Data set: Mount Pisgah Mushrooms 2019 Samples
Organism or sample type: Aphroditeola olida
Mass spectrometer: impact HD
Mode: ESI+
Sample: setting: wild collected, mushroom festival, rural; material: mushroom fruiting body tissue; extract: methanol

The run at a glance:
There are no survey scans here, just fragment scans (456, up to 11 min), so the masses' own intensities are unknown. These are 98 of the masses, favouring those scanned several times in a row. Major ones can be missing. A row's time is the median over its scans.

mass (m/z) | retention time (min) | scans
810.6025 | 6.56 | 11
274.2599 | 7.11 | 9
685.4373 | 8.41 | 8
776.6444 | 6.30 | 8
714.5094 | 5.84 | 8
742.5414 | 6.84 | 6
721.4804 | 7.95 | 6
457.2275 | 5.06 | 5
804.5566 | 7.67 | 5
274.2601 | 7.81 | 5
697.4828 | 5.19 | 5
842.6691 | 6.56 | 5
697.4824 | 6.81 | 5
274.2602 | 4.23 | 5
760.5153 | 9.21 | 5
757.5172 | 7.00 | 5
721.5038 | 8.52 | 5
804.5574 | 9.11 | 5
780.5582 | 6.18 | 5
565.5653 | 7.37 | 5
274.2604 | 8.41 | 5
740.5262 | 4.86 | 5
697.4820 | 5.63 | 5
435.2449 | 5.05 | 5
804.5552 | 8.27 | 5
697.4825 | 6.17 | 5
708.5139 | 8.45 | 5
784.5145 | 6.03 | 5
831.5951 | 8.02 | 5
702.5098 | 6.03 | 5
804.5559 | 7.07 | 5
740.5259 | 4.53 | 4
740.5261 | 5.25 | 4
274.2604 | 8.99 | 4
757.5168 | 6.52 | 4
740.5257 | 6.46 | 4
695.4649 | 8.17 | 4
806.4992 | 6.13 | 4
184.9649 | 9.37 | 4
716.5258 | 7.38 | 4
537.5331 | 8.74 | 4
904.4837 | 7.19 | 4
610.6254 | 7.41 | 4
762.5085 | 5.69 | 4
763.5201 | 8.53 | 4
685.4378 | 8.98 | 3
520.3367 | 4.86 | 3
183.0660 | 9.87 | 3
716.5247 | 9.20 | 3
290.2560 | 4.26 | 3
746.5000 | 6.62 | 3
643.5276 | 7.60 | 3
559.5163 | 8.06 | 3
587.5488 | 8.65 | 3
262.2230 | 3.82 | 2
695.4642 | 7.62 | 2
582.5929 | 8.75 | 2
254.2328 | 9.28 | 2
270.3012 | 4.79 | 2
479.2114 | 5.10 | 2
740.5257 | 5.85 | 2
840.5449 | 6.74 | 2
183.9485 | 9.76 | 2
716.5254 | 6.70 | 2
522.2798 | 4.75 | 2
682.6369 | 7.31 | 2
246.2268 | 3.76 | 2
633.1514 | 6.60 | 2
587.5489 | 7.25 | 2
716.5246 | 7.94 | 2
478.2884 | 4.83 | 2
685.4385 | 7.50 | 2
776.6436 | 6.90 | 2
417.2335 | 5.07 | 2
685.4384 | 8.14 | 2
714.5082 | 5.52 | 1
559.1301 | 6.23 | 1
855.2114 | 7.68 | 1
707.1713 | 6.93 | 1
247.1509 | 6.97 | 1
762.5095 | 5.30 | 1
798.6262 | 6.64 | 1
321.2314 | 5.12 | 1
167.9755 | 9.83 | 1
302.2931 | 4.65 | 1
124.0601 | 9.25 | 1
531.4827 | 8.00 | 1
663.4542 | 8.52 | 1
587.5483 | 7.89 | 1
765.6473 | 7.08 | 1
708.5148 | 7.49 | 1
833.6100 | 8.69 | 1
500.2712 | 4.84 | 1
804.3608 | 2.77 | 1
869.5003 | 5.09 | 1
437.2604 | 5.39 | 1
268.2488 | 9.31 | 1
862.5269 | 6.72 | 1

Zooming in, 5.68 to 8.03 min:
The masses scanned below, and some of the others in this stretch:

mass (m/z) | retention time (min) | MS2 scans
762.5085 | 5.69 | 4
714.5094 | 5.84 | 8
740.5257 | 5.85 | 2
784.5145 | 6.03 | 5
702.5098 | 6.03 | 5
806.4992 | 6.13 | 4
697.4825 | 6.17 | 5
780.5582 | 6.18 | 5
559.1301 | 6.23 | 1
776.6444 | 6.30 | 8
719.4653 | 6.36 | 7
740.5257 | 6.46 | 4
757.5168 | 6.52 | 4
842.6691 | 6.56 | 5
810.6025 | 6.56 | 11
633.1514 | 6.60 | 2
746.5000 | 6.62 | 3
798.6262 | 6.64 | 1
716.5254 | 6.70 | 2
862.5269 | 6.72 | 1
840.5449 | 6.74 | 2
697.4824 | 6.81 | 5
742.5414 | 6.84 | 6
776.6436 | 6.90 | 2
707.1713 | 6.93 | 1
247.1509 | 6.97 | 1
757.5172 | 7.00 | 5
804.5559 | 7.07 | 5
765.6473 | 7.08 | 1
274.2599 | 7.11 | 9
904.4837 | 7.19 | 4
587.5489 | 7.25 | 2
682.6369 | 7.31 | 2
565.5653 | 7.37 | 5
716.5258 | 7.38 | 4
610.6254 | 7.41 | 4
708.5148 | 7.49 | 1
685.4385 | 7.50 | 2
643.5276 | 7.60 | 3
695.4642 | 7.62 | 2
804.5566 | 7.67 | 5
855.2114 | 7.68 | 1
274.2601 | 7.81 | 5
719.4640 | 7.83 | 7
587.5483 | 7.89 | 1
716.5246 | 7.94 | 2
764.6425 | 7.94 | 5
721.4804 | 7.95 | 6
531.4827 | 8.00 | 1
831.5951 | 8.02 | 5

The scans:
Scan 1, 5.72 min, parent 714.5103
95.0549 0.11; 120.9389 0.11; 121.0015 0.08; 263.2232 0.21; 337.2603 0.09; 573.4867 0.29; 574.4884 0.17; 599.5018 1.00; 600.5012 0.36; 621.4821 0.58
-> Ion C39H73NO8P+, likely [M+H]+ of C39H72NO8P; structure open. Estimated probability 0.75.
Peaks: 621.4821 = C34H70O7P+ (C5H3NO lost); 600.5012 = C38H66NO4+; 573.4867 = C37H65O4+; 263.2232 = C17H29NO+•

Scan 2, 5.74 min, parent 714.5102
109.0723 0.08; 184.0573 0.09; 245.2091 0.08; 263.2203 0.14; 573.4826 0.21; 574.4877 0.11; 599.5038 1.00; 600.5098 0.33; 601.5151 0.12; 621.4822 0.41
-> Ion formula probably C39H73NO8P+. A better scan would help confirm this. Estimated probability 0.76.
Peaks: 621.4822 = C34H70O7P+ (C5H3NO lost); 263.2203 = C14H31O4+

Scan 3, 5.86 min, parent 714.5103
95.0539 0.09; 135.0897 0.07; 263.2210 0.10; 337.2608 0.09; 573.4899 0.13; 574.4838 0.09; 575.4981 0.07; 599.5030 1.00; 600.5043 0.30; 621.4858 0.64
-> Likely the lipid PE 34:3 (C39H72NO8P, [M+H]+). A better scan would help confirm this. Estimated probability 0.72.
Peaks: 621.4858 = C34H70O7P+ (C5H3NO lost); 574.4838 = C36H64NO4+; 573.4899 = C37H65O4+; 263.2210 = C14H31O4+

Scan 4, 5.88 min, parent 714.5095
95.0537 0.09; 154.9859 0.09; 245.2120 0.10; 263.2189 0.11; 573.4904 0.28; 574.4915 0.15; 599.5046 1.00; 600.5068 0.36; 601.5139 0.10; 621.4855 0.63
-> Ion C39H73NO8P+, likely [M+H]+ of C39H72NO8P; structure open. Estimated probability 0.76.
Peaks: 621.4855 = C34H70O7P+ (C5H3NO lost); 573.4904 = C37H65O4+; 245.2120 = C14H29O3+

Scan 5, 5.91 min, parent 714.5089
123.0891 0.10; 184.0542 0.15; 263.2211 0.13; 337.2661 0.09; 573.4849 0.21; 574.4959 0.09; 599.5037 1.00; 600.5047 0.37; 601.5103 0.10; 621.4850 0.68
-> Likely the lipid PE 34:3 (C39H72NO8P, [M+H]+). A better scan would help confirm this. Estimated probability 0.72.
Peaks: 621.4850 = C34H70O7P+ (C5H3NO lost); 574.4959 = C33H69NO4P+; 573.4849 = C37H65O4+; 263.2211 = C14H31O4+

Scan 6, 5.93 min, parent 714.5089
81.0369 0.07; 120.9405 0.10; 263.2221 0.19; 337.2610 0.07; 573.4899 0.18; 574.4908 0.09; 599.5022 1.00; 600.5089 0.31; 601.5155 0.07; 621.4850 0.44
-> Likely the lipid PE 34:3 (C39H72NO8P, [M+H]+). A better scan would help confirm this. Estimated probability 0.72.
Peaks: 621.4850 = C34H70O7P+ (C5H3NO lost); 600.5089 = C35H71NO4P+; 573.4899 = C37H65O4+; 263.2221 = C14H31O4+

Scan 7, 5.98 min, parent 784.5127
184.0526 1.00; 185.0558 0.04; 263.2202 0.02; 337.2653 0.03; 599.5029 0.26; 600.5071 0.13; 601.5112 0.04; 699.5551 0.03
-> Likely the lipid PS 34:1 (C40H76NO10P, [M+Na]+). Another ion of the same compound would help confirm this. Estimated probability 0.78.
Peaks: 600.5071 = C33H72NNaO4P+

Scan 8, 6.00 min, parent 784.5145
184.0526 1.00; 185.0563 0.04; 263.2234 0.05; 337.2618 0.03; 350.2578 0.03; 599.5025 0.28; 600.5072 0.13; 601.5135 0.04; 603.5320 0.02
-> Ion formula probably C40H76NNaO10P+. Another ion of the same compound would help confirm this. Estimated probability 0.52.

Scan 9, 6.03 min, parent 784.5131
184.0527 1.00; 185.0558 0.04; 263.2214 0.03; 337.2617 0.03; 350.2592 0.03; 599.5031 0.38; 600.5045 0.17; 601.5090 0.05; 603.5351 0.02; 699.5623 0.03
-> Likely the lipid PS 34:1 (C40H76NO10P, [M+Na]+). Another ion of the same compound would help confirm this. Estimated probability 0.85.

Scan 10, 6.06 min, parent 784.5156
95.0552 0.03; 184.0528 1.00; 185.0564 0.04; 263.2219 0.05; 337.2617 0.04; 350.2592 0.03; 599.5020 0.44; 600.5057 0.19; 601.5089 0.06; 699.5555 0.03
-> Likely the lipid PS 34:1 (C40H76NO10P, [M+Na]+). Another ion of the same compound would help confirm this. Estimated probability 0.76.
Peaks: 263.2219 = C14H31O4+

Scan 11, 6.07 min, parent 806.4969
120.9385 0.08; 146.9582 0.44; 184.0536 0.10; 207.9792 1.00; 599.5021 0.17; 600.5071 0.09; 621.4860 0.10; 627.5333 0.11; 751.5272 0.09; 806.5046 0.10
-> Likely the lipid PS 36:4 (C42H74NO10P, [M+Na]+). Another ion of the same compound would help confirm this. Estimated probability 0.73.

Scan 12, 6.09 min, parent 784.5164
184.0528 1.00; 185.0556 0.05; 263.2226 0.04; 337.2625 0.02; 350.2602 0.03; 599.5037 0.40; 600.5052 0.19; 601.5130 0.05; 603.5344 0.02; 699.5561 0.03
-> Likely the lipid PS 34:1 (C40H76NO10P, [M+Na]+). Another ion of the same compound would help confirm this. Estimated probability 0.73.
Peaks: 263.2226 = C14H31O4+

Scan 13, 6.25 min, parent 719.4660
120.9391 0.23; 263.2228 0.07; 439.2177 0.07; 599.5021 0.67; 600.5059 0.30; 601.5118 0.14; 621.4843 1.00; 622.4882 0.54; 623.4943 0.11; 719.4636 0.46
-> A weak lead: PA 36:4, C39H69O8P, [M+Na]+. Estimated probability 0.51.
Peaks: 719.4636 = precursor; 621.4843 = C39H66NaO4+ (H3PO4 lost); 599.5021 = C37H68NaO4+; 263.2228 = C14H31O4+

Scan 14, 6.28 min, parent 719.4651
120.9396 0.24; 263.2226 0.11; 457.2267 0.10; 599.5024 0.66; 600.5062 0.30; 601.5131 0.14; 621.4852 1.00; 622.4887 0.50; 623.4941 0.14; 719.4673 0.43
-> A weak lead: PA 36:4, C39H69O8P, [M+Na]+. Estimated probability 0.51.
Peaks: 719.4673 = precursor; 621.4852 = C39H66NaO4+ (H3PO4 lost); 599.5024 = C37H68NaO4+; 263.2226 = C14H31O4+

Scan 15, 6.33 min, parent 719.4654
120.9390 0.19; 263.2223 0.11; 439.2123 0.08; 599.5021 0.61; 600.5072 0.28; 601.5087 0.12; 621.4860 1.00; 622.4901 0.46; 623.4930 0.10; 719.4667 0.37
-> A weak lead: PA 36:4, C39H69O8P, [M+Na]+. Estimated probability 0.50.
Peaks: 621.4860 = C39H66NaO4+ (H3PO4 lost); 599.5021 = C37H68NaO4+; 263.2223 = C14H31O4+

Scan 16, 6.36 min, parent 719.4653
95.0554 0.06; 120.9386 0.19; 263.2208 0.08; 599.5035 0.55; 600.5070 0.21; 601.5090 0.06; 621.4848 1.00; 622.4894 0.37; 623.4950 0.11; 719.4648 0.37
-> A weak lead: PA 36:4, C39H69O8P, [M+Na]+. Estimated probability 0.51.
Peaks: 719.4648 = precursor; 621.4848 = C39H66NaO4+ (H3PO4 lost); 599.5035 = C37H68NaO4+; 263.2208 = C14H31O4+

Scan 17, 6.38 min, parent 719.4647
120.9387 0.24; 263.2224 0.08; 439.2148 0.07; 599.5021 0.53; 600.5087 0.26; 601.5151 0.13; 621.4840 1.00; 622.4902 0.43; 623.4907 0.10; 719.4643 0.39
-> A weak lead: PA 36:4, C39H69O8P, [M+Na]+. Estimated probability 0.50.
Peaks: 719.4643 = precursor; 621.4840 = C39H66NaO4+ (H3PO4 lost); 599.5021 = C37H68NaO4+; 263.2224 = C14H31O4+

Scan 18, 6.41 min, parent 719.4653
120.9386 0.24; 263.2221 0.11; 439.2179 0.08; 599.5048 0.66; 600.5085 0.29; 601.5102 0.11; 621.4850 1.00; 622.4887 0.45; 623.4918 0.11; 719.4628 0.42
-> A weak lead: PA 36:4, C39H69O8P, [M+Na]+.

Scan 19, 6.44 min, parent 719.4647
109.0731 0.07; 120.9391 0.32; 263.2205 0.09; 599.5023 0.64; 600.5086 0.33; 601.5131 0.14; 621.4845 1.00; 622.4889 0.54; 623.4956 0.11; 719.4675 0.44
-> A weak lead: PA 36:4, C39H69O8P, [M+Na]+. Estimated probability 0.51.
Peaks: 719.4675 = precursor; 621.4845 = C39H66NaO4+ (H3PO4 lost); 599.5023 = C37H68NaO4+; 263.2205 = C14H31O4+

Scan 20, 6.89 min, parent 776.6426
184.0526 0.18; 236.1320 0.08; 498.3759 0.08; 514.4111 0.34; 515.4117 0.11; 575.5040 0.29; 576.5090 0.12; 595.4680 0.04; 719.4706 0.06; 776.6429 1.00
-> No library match. No confident formula.

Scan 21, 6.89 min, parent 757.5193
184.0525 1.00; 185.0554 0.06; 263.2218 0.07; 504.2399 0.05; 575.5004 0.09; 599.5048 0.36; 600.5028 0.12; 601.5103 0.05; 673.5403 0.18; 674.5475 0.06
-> Ion formula probably C41H75NO9P+. What was isolated is the M+1 isotope of that ion. Estimated probability 0.53.

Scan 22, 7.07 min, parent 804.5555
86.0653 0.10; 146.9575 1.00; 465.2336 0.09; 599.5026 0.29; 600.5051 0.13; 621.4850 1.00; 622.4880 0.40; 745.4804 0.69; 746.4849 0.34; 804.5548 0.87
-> Ion formula probably C44H80NNaO8P+. A better scan would help confirm this. Estimated probability 0.69.
Peaks: 804.5548 = precursor; 745.4804 = C41H71NaO8P+ (C3H9N lost)

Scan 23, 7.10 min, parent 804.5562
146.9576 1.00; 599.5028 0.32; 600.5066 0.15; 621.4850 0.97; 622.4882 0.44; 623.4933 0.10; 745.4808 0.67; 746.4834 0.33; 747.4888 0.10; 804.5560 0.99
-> Ion formula probably C44H80NNaO8P+. A better scan would help confirm this. Estimated probability 0.65.
Peaks: 804.5560 = precursor; 745.4808 = C41H71NaO8P+ (C3H9N lost)

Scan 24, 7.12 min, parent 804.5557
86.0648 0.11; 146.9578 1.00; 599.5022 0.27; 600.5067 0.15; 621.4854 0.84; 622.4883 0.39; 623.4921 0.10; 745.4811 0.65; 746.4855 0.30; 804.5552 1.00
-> Ion formula probably C44H80NNaO8P+. A better scan would help confirm this. Estimated probability 0.69.
Peaks: 804.5552 = precursor; 745.4811 = C41H71NaO8P+ (C3H9N lost); 600.5067 = C33H72NNaO4P+

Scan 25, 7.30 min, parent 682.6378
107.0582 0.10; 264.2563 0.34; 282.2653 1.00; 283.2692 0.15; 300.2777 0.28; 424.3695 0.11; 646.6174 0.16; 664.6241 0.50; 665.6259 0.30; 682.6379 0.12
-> Ion formula probably C42H84NO5+. Some main peaks are unassigned, so the spectrum may be mixed.

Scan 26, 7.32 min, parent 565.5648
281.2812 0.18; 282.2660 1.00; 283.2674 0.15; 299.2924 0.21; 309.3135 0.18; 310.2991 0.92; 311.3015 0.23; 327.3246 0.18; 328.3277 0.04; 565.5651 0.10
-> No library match. Tentative formulas, best first: C36H73N2O2+, score 0.10.

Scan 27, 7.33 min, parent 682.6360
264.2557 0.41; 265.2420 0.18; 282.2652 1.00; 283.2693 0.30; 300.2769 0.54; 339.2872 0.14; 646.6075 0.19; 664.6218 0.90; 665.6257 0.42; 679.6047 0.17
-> Ion formula probably C42H84NO5+.

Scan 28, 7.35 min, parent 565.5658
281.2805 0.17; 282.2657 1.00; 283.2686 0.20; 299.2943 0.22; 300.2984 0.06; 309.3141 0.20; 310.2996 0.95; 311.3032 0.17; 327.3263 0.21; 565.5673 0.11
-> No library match. Tentative formulas, best first: C36H73N2O2+, score 0.18.

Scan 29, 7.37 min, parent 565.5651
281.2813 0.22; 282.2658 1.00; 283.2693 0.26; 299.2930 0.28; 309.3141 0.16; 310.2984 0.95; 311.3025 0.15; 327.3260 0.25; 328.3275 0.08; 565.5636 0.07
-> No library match. Tentative formulas, best first: C36H73N2O2+, score 0.12.

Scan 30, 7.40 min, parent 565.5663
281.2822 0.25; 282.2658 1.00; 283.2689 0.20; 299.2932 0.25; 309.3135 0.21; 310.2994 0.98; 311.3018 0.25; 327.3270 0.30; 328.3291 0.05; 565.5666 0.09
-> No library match. Tentative formulas, best first: C36H73N2O2+, score 0.39.

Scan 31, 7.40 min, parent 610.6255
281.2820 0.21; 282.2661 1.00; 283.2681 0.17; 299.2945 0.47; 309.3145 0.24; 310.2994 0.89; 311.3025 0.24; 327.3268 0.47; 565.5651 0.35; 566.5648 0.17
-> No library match. Tentative formulas, best first: C38H80N3O2+, score 0.45. Precursor loses C2H7N to 565.5651.

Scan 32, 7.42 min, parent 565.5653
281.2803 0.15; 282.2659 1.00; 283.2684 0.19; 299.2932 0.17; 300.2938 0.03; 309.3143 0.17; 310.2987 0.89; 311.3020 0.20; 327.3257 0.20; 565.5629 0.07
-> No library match. Tentative formulas, best first: C36H73N2O2+, score 0.11.

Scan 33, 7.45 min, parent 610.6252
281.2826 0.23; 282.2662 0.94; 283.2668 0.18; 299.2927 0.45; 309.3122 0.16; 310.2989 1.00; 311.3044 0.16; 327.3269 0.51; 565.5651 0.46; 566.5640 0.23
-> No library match. Tentative formulas, best first: C38H80N3O2+, score 0.41. Precursor loses C2H7N to 565.5651.

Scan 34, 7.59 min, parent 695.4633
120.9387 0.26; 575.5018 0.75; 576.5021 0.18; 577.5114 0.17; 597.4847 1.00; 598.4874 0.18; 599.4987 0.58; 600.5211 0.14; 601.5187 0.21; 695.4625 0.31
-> Likely the lipid PA 34:2 (C37H69O8P, [M+Na]+). A better scan would help confirm this. Estimated probability 0.81.
Peaks: 695.4625 = precursor; 599.4987 = C37H68NaO4+ (HO4P lost); 597.4847 = C37H66NaO4+ (H3PO4 lost); 575.5018 = C35H68NaO4+

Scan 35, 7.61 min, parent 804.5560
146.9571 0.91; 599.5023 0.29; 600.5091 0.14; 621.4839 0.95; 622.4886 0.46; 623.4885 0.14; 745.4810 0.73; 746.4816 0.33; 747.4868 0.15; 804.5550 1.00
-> A weak lead: PC 36:4, C44H80NO8P, [M+Na]+. A better scan would help confirm this. Estimated probability 0.53.
Peaks: 804.5550 = precursor; 745.4810 = C41H71NaO8P+ (C3H9N lost)

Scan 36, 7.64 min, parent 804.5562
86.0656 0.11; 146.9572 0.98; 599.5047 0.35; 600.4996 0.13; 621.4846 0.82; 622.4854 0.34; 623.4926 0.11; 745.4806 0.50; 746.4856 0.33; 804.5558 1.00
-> Ion formula probably C44H80NNaO8P+. A better scan would help confirm this. Estimated probability 0.66.
Peaks: 804.5558 = precursor; 746.4856 = C41H72NaO8P+•; 745.4806 = C41H71NaO8P+ (C3H9N lost); 600.4996 = C38H66NO4+; 599.5047 = C39H67O4+

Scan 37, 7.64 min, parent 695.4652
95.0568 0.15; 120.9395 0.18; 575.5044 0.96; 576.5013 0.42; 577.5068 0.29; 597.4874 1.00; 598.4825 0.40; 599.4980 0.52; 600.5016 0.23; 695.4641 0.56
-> Likely the lipid PA 34:2 (C37H69O8P, [M+Na]+).

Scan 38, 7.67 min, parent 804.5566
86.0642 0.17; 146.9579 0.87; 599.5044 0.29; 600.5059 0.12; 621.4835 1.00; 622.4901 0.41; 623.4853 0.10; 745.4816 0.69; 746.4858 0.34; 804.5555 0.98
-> A weak lead: PC 36:4, C44H80NO8P, [M+Na]+. A better scan would help confirm this. Estimated probability 0.55.
Peaks: 804.5555 = precursor; 745.4816 = C41H71NaO8P+ (C3H9N lost); 622.4901 = C35H70NNaO4P+; 599.5044 = C39H67O4+

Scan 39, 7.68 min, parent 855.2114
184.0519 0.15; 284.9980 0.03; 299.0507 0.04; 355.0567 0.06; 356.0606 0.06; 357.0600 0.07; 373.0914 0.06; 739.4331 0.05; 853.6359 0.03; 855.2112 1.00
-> Ion formula probably C42H40NaO18+. Estimated probability 0.73.
Peaks: 855.2112 = precursor; 355.0567 = C20H12NaO5+; 184.0519 = C12H8O2+•

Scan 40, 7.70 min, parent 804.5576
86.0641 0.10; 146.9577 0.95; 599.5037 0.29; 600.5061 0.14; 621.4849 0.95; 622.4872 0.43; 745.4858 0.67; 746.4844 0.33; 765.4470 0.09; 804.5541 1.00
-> Ion formula probably C44H80NNaO8P+. A better scan would help confirm this. Estimated probability 0.62.
Peaks: 804.5541 = precursor; 746.4844 = C41H72NaO8P+•

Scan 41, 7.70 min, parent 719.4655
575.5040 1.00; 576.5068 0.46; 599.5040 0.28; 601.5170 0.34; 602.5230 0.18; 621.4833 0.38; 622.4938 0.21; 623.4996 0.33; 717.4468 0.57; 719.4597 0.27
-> Likely the lipid PA 36:4 (C39H69O8P, [M+Na]+).

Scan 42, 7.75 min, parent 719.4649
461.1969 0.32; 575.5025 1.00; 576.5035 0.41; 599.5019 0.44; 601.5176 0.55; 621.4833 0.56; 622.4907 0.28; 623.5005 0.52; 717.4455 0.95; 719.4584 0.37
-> Likely the lipid PA 36:4 (C39H69O8P, [M+Na]+). Estimated probability 0.82.
Peaks: 719.4584 = precursor; 623.5005 = C39H68NaO4+ (HO4P lost); 622.4907 = C39H67NaO4+•; 621.4833 = C39H66NaO4+ (H3PO4 lost); 599.5019 = C37H68NaO4+

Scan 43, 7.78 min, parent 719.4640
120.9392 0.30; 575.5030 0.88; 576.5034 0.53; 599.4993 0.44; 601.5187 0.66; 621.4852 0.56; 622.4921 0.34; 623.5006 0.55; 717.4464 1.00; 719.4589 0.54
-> Ion formula probably C39H69NaO8P+. A better scan would help confirm this.

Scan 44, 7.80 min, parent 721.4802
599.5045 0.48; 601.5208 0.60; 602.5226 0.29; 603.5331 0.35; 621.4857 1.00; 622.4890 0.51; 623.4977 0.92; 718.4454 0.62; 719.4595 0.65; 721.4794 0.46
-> Ion formula probably C39H71NaO8P+.

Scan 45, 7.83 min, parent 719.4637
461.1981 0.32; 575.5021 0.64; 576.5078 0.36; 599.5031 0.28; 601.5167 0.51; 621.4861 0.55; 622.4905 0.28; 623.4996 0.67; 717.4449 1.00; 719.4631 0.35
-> Ion formula probably C39H69NaO8P+.

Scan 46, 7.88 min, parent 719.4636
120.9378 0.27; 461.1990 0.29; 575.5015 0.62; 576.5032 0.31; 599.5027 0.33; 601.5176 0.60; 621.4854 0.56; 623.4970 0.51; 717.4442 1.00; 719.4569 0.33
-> Ion formula probably C39H69NaO8P+.

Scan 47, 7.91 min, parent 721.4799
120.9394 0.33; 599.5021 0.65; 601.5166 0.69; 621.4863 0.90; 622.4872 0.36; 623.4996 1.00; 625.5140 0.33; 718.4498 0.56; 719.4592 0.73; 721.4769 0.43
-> Ion formula probably C39H71NaO8P+.

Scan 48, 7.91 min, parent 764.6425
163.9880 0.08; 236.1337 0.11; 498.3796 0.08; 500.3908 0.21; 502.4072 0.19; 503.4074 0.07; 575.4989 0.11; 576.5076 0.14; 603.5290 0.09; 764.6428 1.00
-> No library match. No confident formula.

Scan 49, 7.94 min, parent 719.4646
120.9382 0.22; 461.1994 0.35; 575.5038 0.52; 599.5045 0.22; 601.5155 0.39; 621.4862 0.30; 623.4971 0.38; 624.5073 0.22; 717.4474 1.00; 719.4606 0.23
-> Ion formula probably C39H69NaO8P+.

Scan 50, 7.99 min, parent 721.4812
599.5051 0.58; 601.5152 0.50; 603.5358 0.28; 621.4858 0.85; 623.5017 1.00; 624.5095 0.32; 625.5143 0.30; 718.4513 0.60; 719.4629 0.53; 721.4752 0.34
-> Ion formula probably C39H71NaO8P+.

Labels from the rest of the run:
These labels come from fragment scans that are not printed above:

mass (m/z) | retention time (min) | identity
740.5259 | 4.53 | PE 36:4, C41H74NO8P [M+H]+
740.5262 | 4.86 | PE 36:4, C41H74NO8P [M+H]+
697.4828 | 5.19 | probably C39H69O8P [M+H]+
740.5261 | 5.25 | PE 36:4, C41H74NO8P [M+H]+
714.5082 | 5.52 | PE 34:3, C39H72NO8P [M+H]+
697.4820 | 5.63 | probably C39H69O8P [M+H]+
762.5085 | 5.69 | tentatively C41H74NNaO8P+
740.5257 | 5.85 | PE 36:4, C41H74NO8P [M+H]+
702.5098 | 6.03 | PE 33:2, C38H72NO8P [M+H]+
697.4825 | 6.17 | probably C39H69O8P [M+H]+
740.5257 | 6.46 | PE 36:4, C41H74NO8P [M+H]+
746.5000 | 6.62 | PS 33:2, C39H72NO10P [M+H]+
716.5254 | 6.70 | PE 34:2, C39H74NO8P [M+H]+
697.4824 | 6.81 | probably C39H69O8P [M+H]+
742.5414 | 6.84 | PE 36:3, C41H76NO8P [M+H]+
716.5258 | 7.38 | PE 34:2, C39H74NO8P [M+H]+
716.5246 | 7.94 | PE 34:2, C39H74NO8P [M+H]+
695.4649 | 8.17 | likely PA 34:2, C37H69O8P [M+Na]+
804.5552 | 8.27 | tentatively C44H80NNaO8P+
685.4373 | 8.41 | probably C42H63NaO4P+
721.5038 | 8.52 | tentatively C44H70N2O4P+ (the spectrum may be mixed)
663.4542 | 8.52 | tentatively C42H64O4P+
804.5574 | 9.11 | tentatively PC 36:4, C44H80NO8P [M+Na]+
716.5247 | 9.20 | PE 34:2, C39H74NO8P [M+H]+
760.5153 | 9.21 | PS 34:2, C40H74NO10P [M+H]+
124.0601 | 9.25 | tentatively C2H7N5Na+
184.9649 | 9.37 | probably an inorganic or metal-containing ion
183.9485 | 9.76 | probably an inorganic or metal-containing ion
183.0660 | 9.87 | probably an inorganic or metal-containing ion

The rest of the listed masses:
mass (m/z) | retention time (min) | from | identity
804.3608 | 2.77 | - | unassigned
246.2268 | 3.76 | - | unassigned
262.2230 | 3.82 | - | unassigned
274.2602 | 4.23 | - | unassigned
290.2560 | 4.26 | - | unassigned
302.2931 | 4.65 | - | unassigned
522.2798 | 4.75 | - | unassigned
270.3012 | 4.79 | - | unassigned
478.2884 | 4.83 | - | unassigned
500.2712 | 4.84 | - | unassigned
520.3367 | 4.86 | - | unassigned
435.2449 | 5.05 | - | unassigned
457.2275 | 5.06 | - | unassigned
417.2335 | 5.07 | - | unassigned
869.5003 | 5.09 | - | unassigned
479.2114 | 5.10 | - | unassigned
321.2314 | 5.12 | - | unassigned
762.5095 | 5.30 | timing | probably [M+Na]+ of the molecule that gives 740.5261 (PE 36:4)
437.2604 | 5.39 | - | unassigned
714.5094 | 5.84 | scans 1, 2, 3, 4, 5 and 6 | likely PE 34:3, C39H72NO8P [M+H]+
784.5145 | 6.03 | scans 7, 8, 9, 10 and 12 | likely PS 34:1, C40H76NO10P [M+Na]+
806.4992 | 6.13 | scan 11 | likely PS 36:4, C42H74NO10P [M+Na]+
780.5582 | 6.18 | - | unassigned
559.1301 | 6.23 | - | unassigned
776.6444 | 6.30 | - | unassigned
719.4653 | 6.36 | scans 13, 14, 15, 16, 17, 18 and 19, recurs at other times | tentatively PA 36:4, C39H69O8P [M+Na]+ (perhaps background, or a peak's tail)
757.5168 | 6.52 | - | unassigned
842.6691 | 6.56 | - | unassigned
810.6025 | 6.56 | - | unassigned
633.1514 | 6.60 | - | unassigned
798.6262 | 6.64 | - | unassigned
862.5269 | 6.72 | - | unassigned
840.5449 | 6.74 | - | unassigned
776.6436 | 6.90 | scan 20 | unassigned
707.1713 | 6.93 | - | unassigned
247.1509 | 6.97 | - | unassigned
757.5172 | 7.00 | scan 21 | perhaps an isotope peak of C41H75NO9P+
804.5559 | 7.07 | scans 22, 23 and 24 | tentatively C44H80NNaO8P+
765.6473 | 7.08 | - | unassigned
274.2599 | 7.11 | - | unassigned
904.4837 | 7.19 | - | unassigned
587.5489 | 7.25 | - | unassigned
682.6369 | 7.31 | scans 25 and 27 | tentatively C42H84NO5+ (the spectrum may be mixed)
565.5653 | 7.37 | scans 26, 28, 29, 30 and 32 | unassigned
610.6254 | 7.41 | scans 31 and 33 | unassigned
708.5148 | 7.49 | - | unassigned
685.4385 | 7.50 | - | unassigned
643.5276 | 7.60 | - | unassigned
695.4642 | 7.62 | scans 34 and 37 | likely PA 34:2, C37H69O8P [M+Na]+
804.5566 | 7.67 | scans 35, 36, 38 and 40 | tentatively PC 36:4, C44H80NO8P [M+Na]+
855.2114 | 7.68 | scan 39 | tentatively C42H40NaO18+
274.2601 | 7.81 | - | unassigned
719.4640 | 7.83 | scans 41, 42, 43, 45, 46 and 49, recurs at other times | likely PA 36:4, C39H69O8P [M+Na]+ (perhaps background, or a peak's tail)
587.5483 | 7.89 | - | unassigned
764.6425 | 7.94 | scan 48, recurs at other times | unassigned (perhaps background, or a peak's tail)
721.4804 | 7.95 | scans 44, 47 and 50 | tentatively C39H71NaO8P+
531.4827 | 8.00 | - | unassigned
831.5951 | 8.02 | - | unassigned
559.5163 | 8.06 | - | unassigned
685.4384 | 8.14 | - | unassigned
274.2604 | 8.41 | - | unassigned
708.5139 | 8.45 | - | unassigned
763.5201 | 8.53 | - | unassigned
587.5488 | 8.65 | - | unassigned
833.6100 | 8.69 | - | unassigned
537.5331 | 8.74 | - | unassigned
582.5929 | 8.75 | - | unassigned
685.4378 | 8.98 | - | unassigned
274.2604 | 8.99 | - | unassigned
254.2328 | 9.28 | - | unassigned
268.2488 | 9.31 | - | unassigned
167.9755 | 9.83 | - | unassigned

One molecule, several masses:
- At 5.25 min, 2 masses probably come from one molecule, PE 36:4 (C41H74NO8P): 740.5261 [M+H]+ and 762.5095 [M+Na]+.